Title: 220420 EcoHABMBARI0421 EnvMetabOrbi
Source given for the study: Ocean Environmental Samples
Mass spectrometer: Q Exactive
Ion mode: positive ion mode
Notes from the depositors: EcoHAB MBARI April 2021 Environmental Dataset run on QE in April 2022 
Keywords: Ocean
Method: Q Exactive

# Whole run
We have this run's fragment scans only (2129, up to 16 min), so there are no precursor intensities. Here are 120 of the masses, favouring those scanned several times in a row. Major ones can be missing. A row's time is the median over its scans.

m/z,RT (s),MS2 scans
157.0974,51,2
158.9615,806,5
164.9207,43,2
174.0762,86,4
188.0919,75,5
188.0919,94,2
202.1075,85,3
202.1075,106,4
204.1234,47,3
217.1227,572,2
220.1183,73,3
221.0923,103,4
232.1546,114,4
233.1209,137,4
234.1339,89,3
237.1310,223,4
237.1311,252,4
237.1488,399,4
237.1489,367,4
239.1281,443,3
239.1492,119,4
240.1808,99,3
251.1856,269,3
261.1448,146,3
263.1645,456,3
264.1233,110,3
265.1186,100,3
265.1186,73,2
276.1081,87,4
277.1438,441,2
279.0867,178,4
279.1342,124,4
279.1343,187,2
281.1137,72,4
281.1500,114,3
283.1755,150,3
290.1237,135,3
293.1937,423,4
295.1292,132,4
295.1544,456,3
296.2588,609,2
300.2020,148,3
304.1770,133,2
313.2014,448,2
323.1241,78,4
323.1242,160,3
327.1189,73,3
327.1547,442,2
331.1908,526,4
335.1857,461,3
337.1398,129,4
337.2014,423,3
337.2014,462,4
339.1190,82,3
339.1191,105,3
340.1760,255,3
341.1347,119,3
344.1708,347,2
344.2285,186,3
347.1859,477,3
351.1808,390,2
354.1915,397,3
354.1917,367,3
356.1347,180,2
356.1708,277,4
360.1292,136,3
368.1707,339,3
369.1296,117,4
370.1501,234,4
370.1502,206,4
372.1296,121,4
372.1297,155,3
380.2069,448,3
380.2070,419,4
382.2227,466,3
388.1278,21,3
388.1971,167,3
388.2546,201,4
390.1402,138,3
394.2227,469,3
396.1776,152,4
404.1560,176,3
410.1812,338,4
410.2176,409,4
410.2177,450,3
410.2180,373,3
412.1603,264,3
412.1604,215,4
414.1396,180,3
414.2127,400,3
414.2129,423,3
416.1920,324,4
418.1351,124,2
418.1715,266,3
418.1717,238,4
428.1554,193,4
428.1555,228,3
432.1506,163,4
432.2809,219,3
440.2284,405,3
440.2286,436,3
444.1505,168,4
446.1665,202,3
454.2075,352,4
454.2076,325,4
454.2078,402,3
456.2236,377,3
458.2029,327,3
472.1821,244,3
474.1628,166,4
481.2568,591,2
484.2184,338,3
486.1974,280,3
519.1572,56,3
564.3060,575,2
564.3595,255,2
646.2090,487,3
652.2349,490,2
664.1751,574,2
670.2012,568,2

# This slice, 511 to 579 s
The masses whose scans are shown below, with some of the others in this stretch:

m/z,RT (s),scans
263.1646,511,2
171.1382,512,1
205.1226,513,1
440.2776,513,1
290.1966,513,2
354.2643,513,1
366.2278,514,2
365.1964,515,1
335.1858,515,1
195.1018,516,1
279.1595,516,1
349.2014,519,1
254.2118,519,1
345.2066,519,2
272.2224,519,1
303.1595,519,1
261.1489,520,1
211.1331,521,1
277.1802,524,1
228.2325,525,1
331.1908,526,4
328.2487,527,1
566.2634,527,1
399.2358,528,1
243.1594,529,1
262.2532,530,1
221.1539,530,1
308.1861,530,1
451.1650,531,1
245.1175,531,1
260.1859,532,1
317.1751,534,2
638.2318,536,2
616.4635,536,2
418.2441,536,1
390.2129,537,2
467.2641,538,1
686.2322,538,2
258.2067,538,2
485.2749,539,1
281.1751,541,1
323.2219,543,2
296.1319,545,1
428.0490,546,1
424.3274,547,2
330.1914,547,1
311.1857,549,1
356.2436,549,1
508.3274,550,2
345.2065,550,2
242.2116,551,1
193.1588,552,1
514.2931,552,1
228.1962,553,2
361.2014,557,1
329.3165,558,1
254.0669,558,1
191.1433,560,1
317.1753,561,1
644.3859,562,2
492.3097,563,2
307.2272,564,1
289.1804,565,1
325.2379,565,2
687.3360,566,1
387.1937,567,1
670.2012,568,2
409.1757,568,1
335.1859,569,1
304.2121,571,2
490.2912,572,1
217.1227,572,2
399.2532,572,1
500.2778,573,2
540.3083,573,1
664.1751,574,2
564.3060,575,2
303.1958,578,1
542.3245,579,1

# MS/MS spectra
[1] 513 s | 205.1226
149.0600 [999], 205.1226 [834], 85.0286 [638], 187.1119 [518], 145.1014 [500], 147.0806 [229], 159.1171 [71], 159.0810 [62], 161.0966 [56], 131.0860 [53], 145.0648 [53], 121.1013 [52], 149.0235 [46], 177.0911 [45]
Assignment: The ion is C13H17O2+.
Peak formulas, by exact mass:
- 205.1226: C13H17O2+ (precursor)
- 187.1119: C13H15O+ (H2O lost)
- 177.0911: C11H13O2+ (C2H4 lost)
- 161.0966: C11H13O+ (C2H4O lost)
- 159.1171: C12H15+ (CH2O2 lost)
- 159.0810: C11H11O+ (C2H6O lost)
- 149.0600: C9H9O2+ (C4H8 lost)
- 147.0806: C10H11O+ (C3H6O lost)
- 145.1014: C11H13+ (C2H4O2 lost)
- 145.0648: C10H9O+ (C3H8O lost)
- 131.0860: C10H11+ (C3H6O2 lost)
- 121.1013: C9H13+ (C4H4O2 lost)
- 85.0286: C4H5O2+

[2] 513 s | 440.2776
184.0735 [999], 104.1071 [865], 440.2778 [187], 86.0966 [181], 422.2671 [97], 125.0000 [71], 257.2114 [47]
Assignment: LPC 12:0, C20H42NO7P, [M+H]+; lysophosphatidylcholine by its class-specific fragments. The spectrum gives chain length, not branching or attachment site.
Peak formulas, by exact mass:
- 440.2778: C20H43NO7P+ (precursor)
- 422.2671: C20H41NO6P+ (H2O lost)
- 257.2114: C15H29O3+
- 184.0735: C5H15NO4P+
- 125.0000: C2H6O4P+
- 104.1071: C5H14NO+
- 86.0966: C5H12N+

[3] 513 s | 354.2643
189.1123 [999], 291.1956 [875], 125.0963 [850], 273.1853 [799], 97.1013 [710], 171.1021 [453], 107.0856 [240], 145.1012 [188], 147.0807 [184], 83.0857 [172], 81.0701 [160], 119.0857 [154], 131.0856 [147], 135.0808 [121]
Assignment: Likely formula C20H32O4 ([M+NH4]+, ion C20H36NO4+).
Peak formulas, by exact mass:
- 291.1956: C18H27O3+
- 273.1853: C18H25O2+
- 189.1123: C9H17O4+
- 171.1021: C9H15O3+
- 147.0807: C10H11O+
- 145.1012: C11H13+
- 135.0808: C9H11O+
- 131.0856: C10H11+
- 125.0963: C8H13O+
- 119.0857: C9H11+
- 107.0856: C8H11+
- 97.1013: C7H13+
- 83.0857: C6H11+
- 81.0701: C6H9+

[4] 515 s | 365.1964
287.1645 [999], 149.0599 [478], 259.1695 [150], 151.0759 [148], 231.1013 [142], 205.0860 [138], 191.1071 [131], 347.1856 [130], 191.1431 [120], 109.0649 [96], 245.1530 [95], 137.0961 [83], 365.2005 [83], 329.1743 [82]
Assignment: Likely formula C20H28O6 ([M+H]+, ion C20H29O6+).
Peak formulas, by exact mass:
- 365.2005: C20H29O6+ (precursor)
- 347.1856: C20H27O5+ (H2O lost)
- 329.1743: C20H25O4+ (2 H2O lost)
- 287.1645: C18H23O3+ (C2H6O3 lost)
- 259.1695: C17H23O2+
- 231.1013: C14H15O3+
- 205.0860: C12H13O3+
- 191.1431: C13H19O+
- 191.1071: C12H15O2+
- 151.0759: C9H11O2+
- 149.0599: C9H9O2+
- 137.0961: C9H13O+
- 109.0649: C7H9O+
Possible structures for C20H28O6 [M+H]+ (probability):
- CC(=O)OC1CCC(C)(C)C2(O)C(O)C3C(=O)C4=C(CC3CC12)OCC4: 0.10
- COC(=O)C1(C)CCCC2(C)C1CCC1(O)OC12CCC1=CCOC1=O: 0.04
- not listed: 0.86

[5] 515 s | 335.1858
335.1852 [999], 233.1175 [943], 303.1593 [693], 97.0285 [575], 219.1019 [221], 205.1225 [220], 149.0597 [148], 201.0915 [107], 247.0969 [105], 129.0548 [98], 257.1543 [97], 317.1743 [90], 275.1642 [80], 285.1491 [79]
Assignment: The ion is C19H27O5+.
Peak formulas, by exact mass:
- 335.1852: C19H27O5+ (precursor)
- 317.1743: C19H25O4+ (H2O lost)
- 303.1593: C18H23O4+ (CH4O lost)
- 285.1491: C18H21O3+
- 275.1642: C17H23O3+ (C2H4O2 lost)
- 257.1543: C17H21O2+ (C2H6O3 lost)
- 247.0969: C14H15O4+ (C5H12O lost)
- 233.1175: C14H17O3+
- 219.1019: C13H15O3+
- 205.1225: C13H17O2+
- 201.0915: C13H13O2+
- 149.0597: C9H9O2+
- 129.0548: C6H9O3+
- 97.0285: C5H5O2+

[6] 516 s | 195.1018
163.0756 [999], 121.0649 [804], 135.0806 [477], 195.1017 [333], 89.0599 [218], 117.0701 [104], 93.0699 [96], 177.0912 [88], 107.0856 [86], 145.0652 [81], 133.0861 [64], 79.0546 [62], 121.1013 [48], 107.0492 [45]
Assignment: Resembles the [M+H-H2O]+ spectrum of Vanylglycol (COc1cc(C(O)CO)ccc1O, m/z 167.0703); the precursor differs by +C2H4. That gives C11H15O3+. The formula is firmer than the structure.
Peak formulas, by exact mass:
- 195.1017: C11H15O3+ (precursor)
- 177.0912: C11H13O2+ (H2O lost)
- 163.0756: C10H11O2+ (CH4O lost)
- 135.0806: C9H11O+ (C2H4O2 lost)
- 121.0649: C8H9O+ (C3H6O2 lost)
- 107.0856: C8H11+ (C3H4O3 lost)
- 107.0492: C7H7O+ (C4H8O2 lost)
- 79.0546: C6H7+

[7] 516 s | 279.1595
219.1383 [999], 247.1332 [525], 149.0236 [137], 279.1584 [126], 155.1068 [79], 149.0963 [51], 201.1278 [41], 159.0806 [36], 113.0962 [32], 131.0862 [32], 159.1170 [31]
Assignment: Likely formula C16H22O4 ([M+H]+, ion C16H23O4+).
Peak formulas, by exact mass:
- 279.1584: C16H23O4+ (precursor)
- 247.1332: C15H19O3+ (CH4O lost)
- 219.1383: C14H19O2+ (C2H4O2 lost)
- 201.1278: C14H17O+ (C2H6O3 lost)
- 155.1068: C9H15O2+
- 149.0963: C10H13O+
- 149.0236: C8H5O3+

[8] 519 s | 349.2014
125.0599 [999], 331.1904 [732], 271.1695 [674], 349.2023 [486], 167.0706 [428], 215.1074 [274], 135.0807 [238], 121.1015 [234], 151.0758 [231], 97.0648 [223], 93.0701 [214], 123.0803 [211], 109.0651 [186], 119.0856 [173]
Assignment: The ion is C20H29O5+.
Peak formulas, by exact mass:
- 349.2023: C20H29O5+ (precursor)
- 331.1904: C20H27O4+ (H2O lost)
- 271.1695: C18H23O2+ (C2H6O3 lost)
- 215.1074: C14H15O2+
- 167.0706: C9H11O3+
- 151.0758: C9H11O2+
- 135.0807: C9H11O+
- 125.0599: C7H9O2+
- 123.0803: C8H11O+
- 121.1015: C9H13+
- 119.0856: C9H11+
- 109.0651: C7H9O+
- 97.0648: C6H9O+
- 93.0701: C7H9+

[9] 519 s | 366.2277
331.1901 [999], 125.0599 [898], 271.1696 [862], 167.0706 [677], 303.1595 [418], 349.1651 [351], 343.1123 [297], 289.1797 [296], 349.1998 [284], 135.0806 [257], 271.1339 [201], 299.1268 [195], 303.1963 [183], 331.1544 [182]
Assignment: Likely formula C20H28O5 ([M+NH4]+, ion C20H32NO5+).
Peak formulas, by exact mass:
- 331.1901: C20H27O4+ (H2O + NH3 lost)
- 303.1963: C19H27O3+ (CH5NO2 lost)
- 303.1595: C18H23O4+
- 289.1797: C18H25O3+ (C2H7NO2 lost)
- 271.1696: C18H23O2+
- 271.1339: C17H19O3+
- 167.0706: C9H11O3+
- 135.0806: C9H11O+
- 125.0599: C7H9O2+
Possible structures for C20H28O5 [M+NH4]+ (probability):
- COC(=O)C1(C)CCCC2(C)C(CCC3=CCOC3=O)=C(O)CCC12: 0.11
- COC(=O)C1(C)CCCC2(C)C(=O)CCC3C(=O)C=C(CCC21)C3O: 0.08
- COC(=O)CC1CCC2C3CC(=O)CC3(C)CCC2C12COC(=O)C2: 0.04
- COC(=O)C1(C)CCCC2(C)C1CCC13CC(CCC12)C(=O)OC3=O: 0.03
- not listed: 0.74

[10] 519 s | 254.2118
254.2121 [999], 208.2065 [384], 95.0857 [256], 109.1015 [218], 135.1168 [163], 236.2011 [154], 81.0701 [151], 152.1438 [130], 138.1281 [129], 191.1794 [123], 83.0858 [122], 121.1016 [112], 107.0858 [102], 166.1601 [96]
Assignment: The ion is C15H28NO2+.
Peak formulas, by exact mass:
- 254.2121: C15H28NO2+ (precursor)
- 236.2011: C15H26NO+ (H2O lost)
- 208.2065: C14H26N+ (CH2O2 lost)
- 191.1794: C14H23+ (CH5NO2 lost)
- 166.1601: C11H20N+ (C4H8O2 lost)
- 152.1438: C10H18N+
- 138.1281: C9H16N+
- 135.1168: C10H15+
- 121.1016: C9H13+
- 109.1015: C8H13+
- 107.0858: C8H11+
- 95.0857: C7H11+
- 83.0858: C6H11+
- 81.0701: C6H9+

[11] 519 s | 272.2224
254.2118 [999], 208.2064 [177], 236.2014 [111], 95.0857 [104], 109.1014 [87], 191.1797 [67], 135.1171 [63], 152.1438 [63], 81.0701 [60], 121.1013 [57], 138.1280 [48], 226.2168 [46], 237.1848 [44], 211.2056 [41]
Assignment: Likely formula C15H29NO3 ([M+H]+, ion C15H30NO3+).
Peak formulas, by exact mass:
- 254.2118: C15H28NO2+ (H2O lost)
- 237.1848: C15H25O2+ (H2O + NH3 lost)
- 236.2014: C15H26NO+ (2 H2O lost)
- 226.2168: C14H28NO+ (CH2O2 lost)
- 211.2056: C14H27O+ (CH3NO2 lost)
- 208.2064: C14H26N+ (CH2O2 + H2O lost)
- 191.1797: C14H23+
- 152.1438: C10H18N+
- 138.1280: C9H16N+
- 135.1171: C10H15+
- 121.1013: C9H13+
- 109.1014: C8H13+
- 95.0857: C7H11+
- 81.0701: C6H9+
Possible structures for C15H29NO3 [M+H]+ (probability):
- 15-amino-15-oxopentadecanoic acid, NC(=O)CCCCCCCCCCCCCC(=O)O (in silico): 0.16
- not listed: 0.84

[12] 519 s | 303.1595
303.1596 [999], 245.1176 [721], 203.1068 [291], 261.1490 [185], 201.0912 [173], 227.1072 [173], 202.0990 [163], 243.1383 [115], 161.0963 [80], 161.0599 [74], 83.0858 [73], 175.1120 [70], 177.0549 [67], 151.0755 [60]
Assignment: The ion is C18H23O4+.
Peak formulas, by exact mass:
- 303.1596: C18H23O4+ (precursor)
- 261.1490: C16H21O3+ (C2H2O lost)
- 245.1176: C15H17O3+ (C3H6O lost)
- 243.1383: C16H19O2+ (C2H4O2 lost)
- 227.1072: C15H15O2+ (C3H8O2 lost)
- 203.1068: C13H15O2+
- 202.0990: C13H14O2+•
- 201.0912: C13H13O2+
- 177.0549: C10H9O3+
- 175.1120: C12H15O+
- 161.0963: C11H13O+
- 161.0599: C10H9O2+
- 151.0755: C9H11O2+
- 83.0858: C6H11+

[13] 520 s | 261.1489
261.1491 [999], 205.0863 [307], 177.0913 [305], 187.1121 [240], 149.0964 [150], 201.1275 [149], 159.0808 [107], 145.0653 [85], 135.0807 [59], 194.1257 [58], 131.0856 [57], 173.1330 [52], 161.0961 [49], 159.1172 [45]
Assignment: Elutes with scan 7, and the two masses fit one molecule, C16H22O4, as [M+H]+ there and [M+H-H2O]+ here. The ion is then C16H21O3+.
Peak formulas, by exact mass:
- 261.1491: C16H21O3+ (precursor)
- 205.0863: C12H13O3+ (C4H8 lost)
- 201.1275: C14H17O+ (C2H4O2 lost)
- 187.1121: C13H15O+ (C3H6O2 lost)
- 177.0913: C11H13O2+ (C5H8O lost)
- 173.1330: C13H17+ (C3H4O3 lost)
- 161.0961: C11H13O+
- 159.1172: C12H15+
- 159.0808: C11H11O+
- 149.0964: C10H13O+
- 145.0653: C10H9O+
- 135.0807: C9H11O+
- 131.0856: C10H11+

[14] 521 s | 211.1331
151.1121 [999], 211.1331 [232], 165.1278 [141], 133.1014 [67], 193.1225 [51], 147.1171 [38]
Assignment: Likely formula C12H18O3 ([M+H]+, ion C12H19O3+).
Peak formulas, by exact mass:
- 211.1331: C12H19O3+ (precursor)
- 193.1225: C12H17O2+ (H2O lost)
- 165.1278: C11H17O+ (CH2O2 lost)
- 151.1121: C10H15O+ (C2H4O2 lost)
- 133.1014: C10H13+ (C2H6O3 lost)
Possible structures for C12H18O3 [M+H]+ (probability):
- Jasmonic acid, CCC=CCC1C(=O)CCC1CC(=O)O: 0.21
- CCCc1oc(CCC(=O)O)c(C)c1C (in silico): 0.09
- not listed: 0.70

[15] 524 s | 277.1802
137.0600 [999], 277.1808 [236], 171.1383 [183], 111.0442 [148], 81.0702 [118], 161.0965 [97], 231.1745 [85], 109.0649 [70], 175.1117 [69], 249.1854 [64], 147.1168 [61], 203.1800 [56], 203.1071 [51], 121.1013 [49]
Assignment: The ion is C17H25O3+.
Peak formulas, by exact mass:
- 277.1808: C17H25O3+ (precursor)
- 249.1854: C16H25O2+ (CO lost)
- 231.1745: C16H23O+ (CH2O2 lost)
- 203.1800: C15H23+ (C2H2O3 lost)
- 203.1071: C13H15O2+ (C4H10O lost)
- 175.1117: C12H15O+
- 171.1383: C10H19O2+
- 161.0965: C11H13O+
- 147.1168: C11H15+
- 137.0600: C8H9O2+
- 121.1013: C9H13+
- 111.0442: C6H7O2+
- 109.0649: C7H9O+
- 81.0702: C6H9+

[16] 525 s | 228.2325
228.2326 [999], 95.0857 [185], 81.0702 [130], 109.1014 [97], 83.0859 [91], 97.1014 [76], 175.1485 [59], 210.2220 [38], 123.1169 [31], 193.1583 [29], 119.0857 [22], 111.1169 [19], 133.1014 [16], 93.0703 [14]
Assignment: Likely formula C14H29NO ([M+H]+, ion C14H30NO+).
Peak formulas, by exact mass:
- 228.2326: C14H30NO+ (precursor)
- 210.2220: C14H28N+ (H2O lost)
- 123.1169: C9H15+
- 111.1169: C8H15+
- 109.1014: C8H13+
- 97.1014: C7H13+
- 95.0857: C7H11+
- 93.0703: C7H9+
- 83.0859: C6H11+
- 81.0702: C6H9+

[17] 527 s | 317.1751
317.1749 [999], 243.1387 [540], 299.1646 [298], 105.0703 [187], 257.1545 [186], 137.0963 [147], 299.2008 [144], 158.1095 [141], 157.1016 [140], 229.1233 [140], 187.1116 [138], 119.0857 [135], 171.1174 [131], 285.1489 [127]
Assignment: The ion is C19H25O4+.
Peak formulas, by exact mass:
- 317.1749: C19H25O4+ (precursor)
- 299.1646: C19H23O3+ (H2O lost)
- 285.1489: C18H21O3+ (CH4O lost)
- 257.1545: C17H21O2+ (C2H4O2 lost)
- 243.1387: C16H19O2+ (C3H6O2 lost)
- 229.1233: C15H17O2+ (C4H8O2 lost)
- 187.1116: C13H15O+
- 171.1174: C13H15+
- 158.1095: C12H14+•
- 157.1016: C12H13+
- 137.0963: C9H13O+
- 119.0857: C9H11+
- 105.0703: C8H9+
Possible structures (probability):
- Nagilactone f, CC(C)C1OC(=O)C=C2C1=CC1OC(=O)C3(C)CCCC2(C)C13 as [M+H]+: 0.04
- gibberellin A9, C=C1CC23CC1CCC2C12CCCC(C)(C(=O)O1)C2C3C(=O)O as [M+H]+: 0.04
- COC1=CC2C(=O)C3(C=C(C)C(O)C3(O)C1O)CCC1C2C1(C)C as [M+H-H2O]+: 0.04
- CC1=C2C=C3CCC4C(C)(C)OC(=O)CC4(C)C3CC2OC1=O as [M+H]+: 0.03
- not listed: 0.85

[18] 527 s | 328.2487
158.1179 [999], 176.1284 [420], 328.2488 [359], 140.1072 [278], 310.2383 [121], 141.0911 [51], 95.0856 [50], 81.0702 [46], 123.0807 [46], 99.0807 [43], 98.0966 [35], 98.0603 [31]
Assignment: C18H33NO4, [M+H]+: C1CCCCC(=O)NC(CC(C)C)C(O)CC(=O)OC(C)CC1 or an isomer (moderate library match).
Peak formulas, by exact mass:
- 328.2488: C18H34NO4+ (precursor)
- 310.2383: C18H32NO3+ (H2O lost)
- 176.1284: C8H18NO3+
- 158.1179: C8H16NO2+
- 140.1072: C8H14NO+
- 123.0807: C8H11O+

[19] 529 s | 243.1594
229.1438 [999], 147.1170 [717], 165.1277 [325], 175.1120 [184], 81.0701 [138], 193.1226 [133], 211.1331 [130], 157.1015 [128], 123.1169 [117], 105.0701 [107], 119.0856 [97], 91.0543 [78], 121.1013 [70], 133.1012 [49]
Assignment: A weak lead: FA 12:2;O2 methyl ester, C13H22O4, [M+H]+.
Peak formulas, by exact mass:
- 229.1438: C12H21O4+ (CH2 lost)
- 211.1331: C12H19O3+ (CH4O lost)
- 193.1226: C12H17O2+
- 175.1120: C12H15O+
- 165.1277: C11H17O+ (C2H6O3 lost)
- 157.1015: C12H13+
- 147.1170: C11H15+
- 133.1012: C10H13+
- 123.1169: C9H15+
- 121.1013: C9H13+
- 119.0856: C9H11+
- 105.0701: C8H9+
- 91.0543: C7H7+
- 81.0701: C6H9+

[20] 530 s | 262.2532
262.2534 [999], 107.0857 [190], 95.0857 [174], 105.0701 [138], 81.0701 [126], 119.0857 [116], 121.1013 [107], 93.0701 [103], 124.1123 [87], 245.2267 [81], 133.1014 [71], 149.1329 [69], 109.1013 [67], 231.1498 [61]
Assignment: The ion is C18H32N+.
Peak formulas, by exact mass:
- 262.2534: C18H32N+ (precursor)
- 245.2267: C18H29+ (NH3 lost)
- 149.1329: C11H17+
- 133.1014: C10H13+
- 124.1123: C8H14N+
- 121.1013: C9H13+
- 119.0857: C9H11+
- 109.1013: C8H13+
- 107.0857: C8H11+
- 105.0701: C8H9+
- 95.0857: C7H11+
- 93.0701: C7H9+
- 81.0701: C6H9+

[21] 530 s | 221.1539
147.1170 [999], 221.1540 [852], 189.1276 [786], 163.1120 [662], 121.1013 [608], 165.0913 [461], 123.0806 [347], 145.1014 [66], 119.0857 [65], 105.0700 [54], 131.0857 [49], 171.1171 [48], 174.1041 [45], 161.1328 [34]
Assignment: The ion is C14H21O2+.
Peak formulas, by exact mass:
- 221.1540: C14H21O2+ (precursor)
- 189.1276: C13H17O+ (CH4O lost)
- 171.1171: C13H15+
- 165.0913: C10H13O2+ (C4H8 lost)
- 163.1120: C11H15O+ (C3H6O lost)
- 147.1170: C11H15+ (C3H6O2 lost)
- 145.1014: C11H13+ (C3H8O2 lost)
- 131.0857: C10H11+ (C4H10O2 lost)
- 123.0806: C8H11O+ (C6H10O lost)
- 121.1013: C9H13+
- 119.0857: C9H11+
- 105.0700: C8H9+

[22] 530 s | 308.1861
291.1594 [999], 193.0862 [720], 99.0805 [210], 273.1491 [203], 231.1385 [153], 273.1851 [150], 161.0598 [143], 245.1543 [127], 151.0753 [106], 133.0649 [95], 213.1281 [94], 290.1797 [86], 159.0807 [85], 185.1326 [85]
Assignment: Likely formula C17H22O4 ([M+NH4]+, ion C17H26NO4+).
Peak formulas, by exact mass:
- 291.1594: C17H23O4+ (NH3 lost)
- 273.1491: C17H21O3+ (H2O + NH3 lost)
- 245.1543: C16H21O2+ (CH5NO2 lost)
- 231.1385: C15H19O2+ (C2H7NO2 lost)
- 213.1281: C15H17O+
- 193.0862: C11H13O3+
- 185.1326: C14H17+
- 161.0598: C10H9O2+
- 159.0807: C11H11O+
- 151.0753: C9H11O2+
- 133.0649: C9H9O+
- 99.0805: C6H11O+

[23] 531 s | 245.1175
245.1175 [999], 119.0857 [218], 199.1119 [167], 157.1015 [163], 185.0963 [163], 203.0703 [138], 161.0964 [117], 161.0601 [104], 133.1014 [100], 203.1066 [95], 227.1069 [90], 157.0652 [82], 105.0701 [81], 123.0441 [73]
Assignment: The ion is C15H17O3+.
Peak formulas, by exact mass:
- 245.1175: C15H17O3+ (precursor)
- 227.1069: C15H15O2+ (H2O lost)
- 203.1066: C13H15O2+ (C2H2O lost)
- 203.0703: C12H11O3+ (C3H6 lost)
- 199.1119: C14H15O+ (CH2O2 lost)
- 185.0963: C13H13O+ (C2H4O2 lost)
- 161.0964: C11H13O+ (C4H4O2 lost)
- 161.0601: C10H9O2+ (C5H8O lost)
- 157.1015: C12H13+ (C3H4O3 lost)
- 157.0652: C11H9O+ (C4H8O2 lost)
- 133.1014: C10H13+
- 123.0441: C7H7O2+
- 119.0857: C9H11+
- 105.0701: C8H9+

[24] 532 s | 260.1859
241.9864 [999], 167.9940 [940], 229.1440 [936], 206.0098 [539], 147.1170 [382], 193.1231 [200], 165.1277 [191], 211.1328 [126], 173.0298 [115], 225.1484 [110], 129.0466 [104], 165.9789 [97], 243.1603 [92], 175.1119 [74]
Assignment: Elutes with scan 19, and the two masses fit one molecule, C13H22O4, as [M+H]+ there and [M+NH4]+ here. The ion is then C13H26NO4+.

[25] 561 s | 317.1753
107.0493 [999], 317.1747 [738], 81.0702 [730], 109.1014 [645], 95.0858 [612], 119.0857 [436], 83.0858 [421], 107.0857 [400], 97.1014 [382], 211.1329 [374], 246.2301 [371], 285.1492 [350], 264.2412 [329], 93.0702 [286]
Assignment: The ion is C19H25O4+.
Peak formulas, by exact mass:
- 317.1747: C19H25O4+ (precursor)
- 285.1492: C18H21O3+ (CH4O lost)
- 211.1329: C12H19O3+
- 119.0857: C9H11+
- 109.1014: C8H13+
- 107.0857: C8H11+
- 107.0493: C7H7O+
- 97.1014: C7H13+
- 95.0858: C7H11+
- 93.0702: C7H9+
- 83.0858: C6H11+
- 81.0702: C6H9+

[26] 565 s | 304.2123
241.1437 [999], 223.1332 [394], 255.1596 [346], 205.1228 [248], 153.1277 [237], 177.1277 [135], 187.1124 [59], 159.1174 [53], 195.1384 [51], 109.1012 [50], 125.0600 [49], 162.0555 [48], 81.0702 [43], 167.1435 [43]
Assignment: Likely formula C15H26O5 ([M+NH4]+, ion C15H30NO5+).
Peak formulas, by exact mass:
- 255.1596: C14H23O4+
- 241.1437: C13H21O4+
- 223.1332: C13H19O3+
- 205.1228: C13H17O2+
- 195.1384: C12H19O2+
- 187.1124: C13H15O+
- 177.1277: C12H17O+
- 167.1435: C11H19O+
- 159.1174: C12H15+
- 153.1277: C10H17O+
- 125.0600: C7H9O2+
- 109.1012: C8H13+
- 81.0702: C6H9+

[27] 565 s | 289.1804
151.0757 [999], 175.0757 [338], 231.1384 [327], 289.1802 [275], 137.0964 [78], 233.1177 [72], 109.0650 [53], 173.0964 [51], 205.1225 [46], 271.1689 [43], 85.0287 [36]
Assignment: The ion is C18H25O3+. Possibly formed in the source.
Peak formulas, by exact mass:
- 289.1802: C18H25O3+ (precursor)
- 271.1689: C18H23O2+ (H2O lost)
- 233.1177: C14H17O3+ (C4H8 lost)
- 231.1384: C15H19O2+ (C3H6O lost)
- 205.1225: C13H17O2+ (C5H8O lost)
- 175.0757: C11H11O2+
- 173.0964: C12H13O+
- 151.0757: C9H11O2+
- 137.0964: C9H13O+
- 109.0650: C7H9O+

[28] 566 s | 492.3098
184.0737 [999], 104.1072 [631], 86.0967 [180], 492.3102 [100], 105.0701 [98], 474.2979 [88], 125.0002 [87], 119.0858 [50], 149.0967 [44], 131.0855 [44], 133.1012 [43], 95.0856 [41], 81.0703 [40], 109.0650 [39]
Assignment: Level 3: LPC 16:2 | C24H46NO7P | [M+H]+. Double-bond position and branching are not determined.
Peak formulas, by exact mass:
- 492.3102: C24H47NO7P+ (precursor)
- 474.2979: C24H45NO6P+ (H2O lost)
- 184.0737: C5H15NO4P+
- 149.0967: C10H13O+
- 133.1012: C10H13+
- 131.0855: C10H11+
- 125.0002: C2H6O4P+
- 119.0858: C9H11+
- 105.0701: C8H9+
- 104.1072: C5H14NO+
- 95.0856: C7H11+
- 86.0967: C5H12N+
- 81.0703: C6H9+

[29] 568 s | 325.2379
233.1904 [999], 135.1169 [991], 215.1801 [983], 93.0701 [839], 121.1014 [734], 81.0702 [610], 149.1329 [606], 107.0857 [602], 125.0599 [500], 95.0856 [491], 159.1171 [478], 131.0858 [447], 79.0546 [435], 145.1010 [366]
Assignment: The ion is C19H33O4+.
Peak formulas, by exact mass:
- 233.1904: C16H25O+ (C3H8O3 lost)
- 215.1801: C16H23+
- 159.1171: C12H15+
- 149.1329: C11H17+
- 145.1010: C11H13+
- 135.1169: C10H15+
- 131.0858: C10H11+
- 125.0599: C7H9O2+
- 121.1014: C9H13+
- 107.0857: C8H11+
- 95.0856: C7H11+
- 93.0701: C7H9+
- 81.0702: C6H9+
- 79.0546: C6H7+

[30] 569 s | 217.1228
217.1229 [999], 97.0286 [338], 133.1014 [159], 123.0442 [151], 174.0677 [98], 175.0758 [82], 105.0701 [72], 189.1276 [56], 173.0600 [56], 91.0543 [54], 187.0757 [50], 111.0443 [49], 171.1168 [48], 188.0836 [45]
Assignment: The ion is C14H17O2+.
Peak formulas, by exact mass:
- 217.1229: C14H17O2+ (precursor)
- 189.1276: C13H17O+ (CO lost)
- 188.0836: C12H12O2+•
- 187.0757: C12H11O2+ (C2H6 lost)
- 175.0758: C11H11O2+ (C3H6 lost)
- 174.0677: C11H10O2+•
- 173.0600: C11H9O2+ (C3H8 lost)
- 171.1168: C13H15+ (CH2O2 lost)
- 133.1014: C10H13+ (C4H4O2 lost)
- 123.0442: C7H7O2+ (C7H10 lost)
- 111.0443: C6H7O2+
- 105.0701: C8H9+
- 97.0286: C5H5O2+
- 91.0543: C7H7+

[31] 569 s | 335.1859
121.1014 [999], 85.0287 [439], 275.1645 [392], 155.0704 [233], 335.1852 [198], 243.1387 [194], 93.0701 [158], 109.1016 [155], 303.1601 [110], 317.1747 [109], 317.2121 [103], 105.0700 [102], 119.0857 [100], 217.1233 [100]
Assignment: The ion is C19H27O5+.
Peak formulas, by exact mass:
- 335.1852: C19H27O5+ (precursor)
- 317.1747: C19H25O4+ (H2O lost)
- 303.1601: C18H23O4+ (CH4O lost)
- 275.1645: C17H23O3+ (C2H4O2 lost)
- 243.1387: C16H19O2+ (C3H8O3 lost)
- 217.1233: C14H17O2+
- 155.0704: C8H11O3+
- 121.1014: C9H13+
- 119.0857: C9H11+
- 109.1016: C8H13+
- 105.0700: C8H9+
- 93.0701: C7H9+
- 85.0287: C4H5O2+

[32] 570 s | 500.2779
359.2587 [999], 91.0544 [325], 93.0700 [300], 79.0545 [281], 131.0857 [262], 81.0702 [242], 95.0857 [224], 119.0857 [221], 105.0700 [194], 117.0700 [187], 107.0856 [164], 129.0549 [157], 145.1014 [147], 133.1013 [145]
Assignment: lysophosphatidylethanolamine; LPE 20:5; C25H42NO7P; [M+H]+.
Peak formulas, by exact mass:
- 359.2587: C23H35O3+
- 145.1014: C11H13+
- 133.1013: C10H13+
- 131.0857: C10H11+
- 129.0549: C6H9O3+
- 119.0857: C9H11+
- 117.0700: C9H9+
- 107.0856: C8H11+
- 105.0700: C8H9+
- 95.0857: C7H11+
- 93.0700: C7H9+
- 91.0544: C7H7+
- 81.0702: C6H9+
- 79.0545: C6H7+

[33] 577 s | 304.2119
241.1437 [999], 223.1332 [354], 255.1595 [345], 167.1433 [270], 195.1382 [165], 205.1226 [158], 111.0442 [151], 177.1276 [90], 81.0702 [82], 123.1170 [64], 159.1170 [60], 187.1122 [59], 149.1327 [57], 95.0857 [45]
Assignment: Likely formula C15H26O5 ([M+NH4]+, ion C15H30NO5+).
Peak formulas, by exact mass:
- 255.1595: C14H23O4+
- 241.1437: C13H21O4+
- 223.1332: C13H19O3+
- 205.1226: C13H17O2+
- 195.1382: C12H19O2+
- 187.1122: C13H15O+
- 177.1276: C12H17O+
- 167.1433: C11H19O+
- 159.1170: C12H15+
- 149.1327: C11H17+
- 123.1170: C9H15+
- 111.0442: C6H7O2+
- 95.0857: C7H11+
- 81.0702: C6H9+

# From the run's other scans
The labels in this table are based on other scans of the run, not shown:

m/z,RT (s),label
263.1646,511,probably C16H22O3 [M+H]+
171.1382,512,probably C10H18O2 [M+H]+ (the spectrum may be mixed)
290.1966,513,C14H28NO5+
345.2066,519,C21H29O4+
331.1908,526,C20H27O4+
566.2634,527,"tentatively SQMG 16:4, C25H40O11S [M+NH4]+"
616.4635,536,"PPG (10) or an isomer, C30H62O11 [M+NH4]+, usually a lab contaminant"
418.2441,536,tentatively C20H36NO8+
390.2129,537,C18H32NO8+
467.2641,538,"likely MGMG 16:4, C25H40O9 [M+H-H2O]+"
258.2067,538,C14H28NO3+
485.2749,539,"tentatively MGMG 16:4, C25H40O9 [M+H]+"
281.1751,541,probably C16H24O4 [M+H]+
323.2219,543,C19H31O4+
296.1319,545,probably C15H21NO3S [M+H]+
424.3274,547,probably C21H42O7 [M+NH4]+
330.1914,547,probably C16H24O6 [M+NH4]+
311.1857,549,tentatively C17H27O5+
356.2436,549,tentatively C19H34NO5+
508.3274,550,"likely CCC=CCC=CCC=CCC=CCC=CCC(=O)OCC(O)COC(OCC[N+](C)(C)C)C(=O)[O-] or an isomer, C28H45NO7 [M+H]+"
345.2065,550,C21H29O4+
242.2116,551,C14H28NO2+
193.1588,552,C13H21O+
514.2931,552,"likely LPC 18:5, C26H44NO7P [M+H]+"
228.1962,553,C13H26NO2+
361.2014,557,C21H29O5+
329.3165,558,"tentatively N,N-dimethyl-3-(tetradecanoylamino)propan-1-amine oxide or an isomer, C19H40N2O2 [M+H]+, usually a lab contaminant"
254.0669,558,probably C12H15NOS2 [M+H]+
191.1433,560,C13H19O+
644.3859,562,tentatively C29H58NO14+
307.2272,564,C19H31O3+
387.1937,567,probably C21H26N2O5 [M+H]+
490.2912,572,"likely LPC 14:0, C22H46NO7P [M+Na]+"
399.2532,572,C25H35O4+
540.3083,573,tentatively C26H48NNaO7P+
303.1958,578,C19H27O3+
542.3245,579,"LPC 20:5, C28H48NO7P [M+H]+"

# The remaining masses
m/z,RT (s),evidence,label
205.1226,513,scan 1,C13H17O2+
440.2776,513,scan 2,"LPC 12:0, C20H42NO7P [M+H]+"
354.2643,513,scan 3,probably C20H32O4 [M+NH4]+
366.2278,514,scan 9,probably C20H28O5 [M+NH4]+
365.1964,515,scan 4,probably C20H28O6 [M+H]+
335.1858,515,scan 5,C19H27O5+
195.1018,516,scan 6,C11H15O3+
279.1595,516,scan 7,probably C16H22O4 [M+H]+
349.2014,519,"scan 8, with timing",probably [M+H]+ of the molecule that gives 366.2278 (C20H28O5)
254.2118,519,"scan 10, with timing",probably [M+H-H2O]+ of the molecule that gives 272.2224 (C15H29NO3)
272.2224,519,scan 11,probably C15H29NO3 [M+H]+
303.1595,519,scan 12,C18H23O4+
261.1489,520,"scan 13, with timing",probably [M+H-H2O]+ of the molecule that gives 279.1595 (C16H22O4)
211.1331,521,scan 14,probably C12H18O3 [M+H]+
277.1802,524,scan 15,C17H25O3+
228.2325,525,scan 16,probably C14H29NO [M+H]+
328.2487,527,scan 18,"tentatively CC(C)CC1NC(=O)CCCCCCCC(C)OC(=O)CC1O or an isomer, C18H33NO4 [M+H]+"
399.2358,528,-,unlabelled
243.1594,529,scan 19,"tentatively FA 12:2;O2 methyl ester, C13H22O4 [M+H]+"
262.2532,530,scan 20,C18H32N+
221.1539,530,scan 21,C14H21O2+
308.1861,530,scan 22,probably C17H22O4 [M+NH4]+
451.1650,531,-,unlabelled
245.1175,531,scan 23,C15H17O3+
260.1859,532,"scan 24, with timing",probably [M+NH4]+ of the molecule that gives 243.1594 (tentatively FA 12:2;O2 methyl ester)
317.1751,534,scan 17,C19H25O4+
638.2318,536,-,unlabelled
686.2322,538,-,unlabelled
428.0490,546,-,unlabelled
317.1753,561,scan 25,C19H25O4+
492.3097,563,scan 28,"LPC 16:2, C24H46NO7P [M+H]+"
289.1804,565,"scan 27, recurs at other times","C18H25O3+ (perhaps background, or a peak's tail)"
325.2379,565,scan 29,C19H33O4+
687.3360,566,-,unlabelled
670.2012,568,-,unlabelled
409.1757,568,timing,probably [M+Na]+ of the molecule that gives 387.1937 (C21H26N2O5)
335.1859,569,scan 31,C19H27O5+
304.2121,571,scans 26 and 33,probably C15H26O5 [M+NH4]+
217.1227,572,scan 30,C14H17O2+
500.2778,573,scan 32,"LPE 20:5, C25H42NO7P [M+H]+"
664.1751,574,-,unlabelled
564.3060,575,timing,probably [M+Na]+ of the molecule that gives 542.3245 (LPC 20:5)

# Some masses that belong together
- At 514 s, 2 masses probably come from one molecule, C20H28O5: 366.2278 [M+NH4]+ and 349.2014 [M+H]+.
- At 516 s, 2 masses probably come from one molecule, C16H22O4: 279.1595 [M+H]+ and 261.1489 [M+H-H2O]+.
- At 519 s, 2 masses probably come from one molecule, C15H29NO3: 272.2224 [M+H]+ and 254.2118 [M+H-H2O]+.
- At 529 s, 2 masses probably come from one molecule, tentatively FA 12:2;O2 methyl ester (C13H22O4): 243.1594 [M+H]+ and 260.1859 [M+NH4]+.
- At 567 s, 2 masses probably come from one molecule, C21H26N2O5: 387.1937 [M+H]+ and 409.1757 [M+Na]+.
- At 579 s, 2 masses probably come from one molecule, LPC 20:5 (C28H48NO7P): 542.3245 [M+H]+ and 564.3060 [M+Na]+.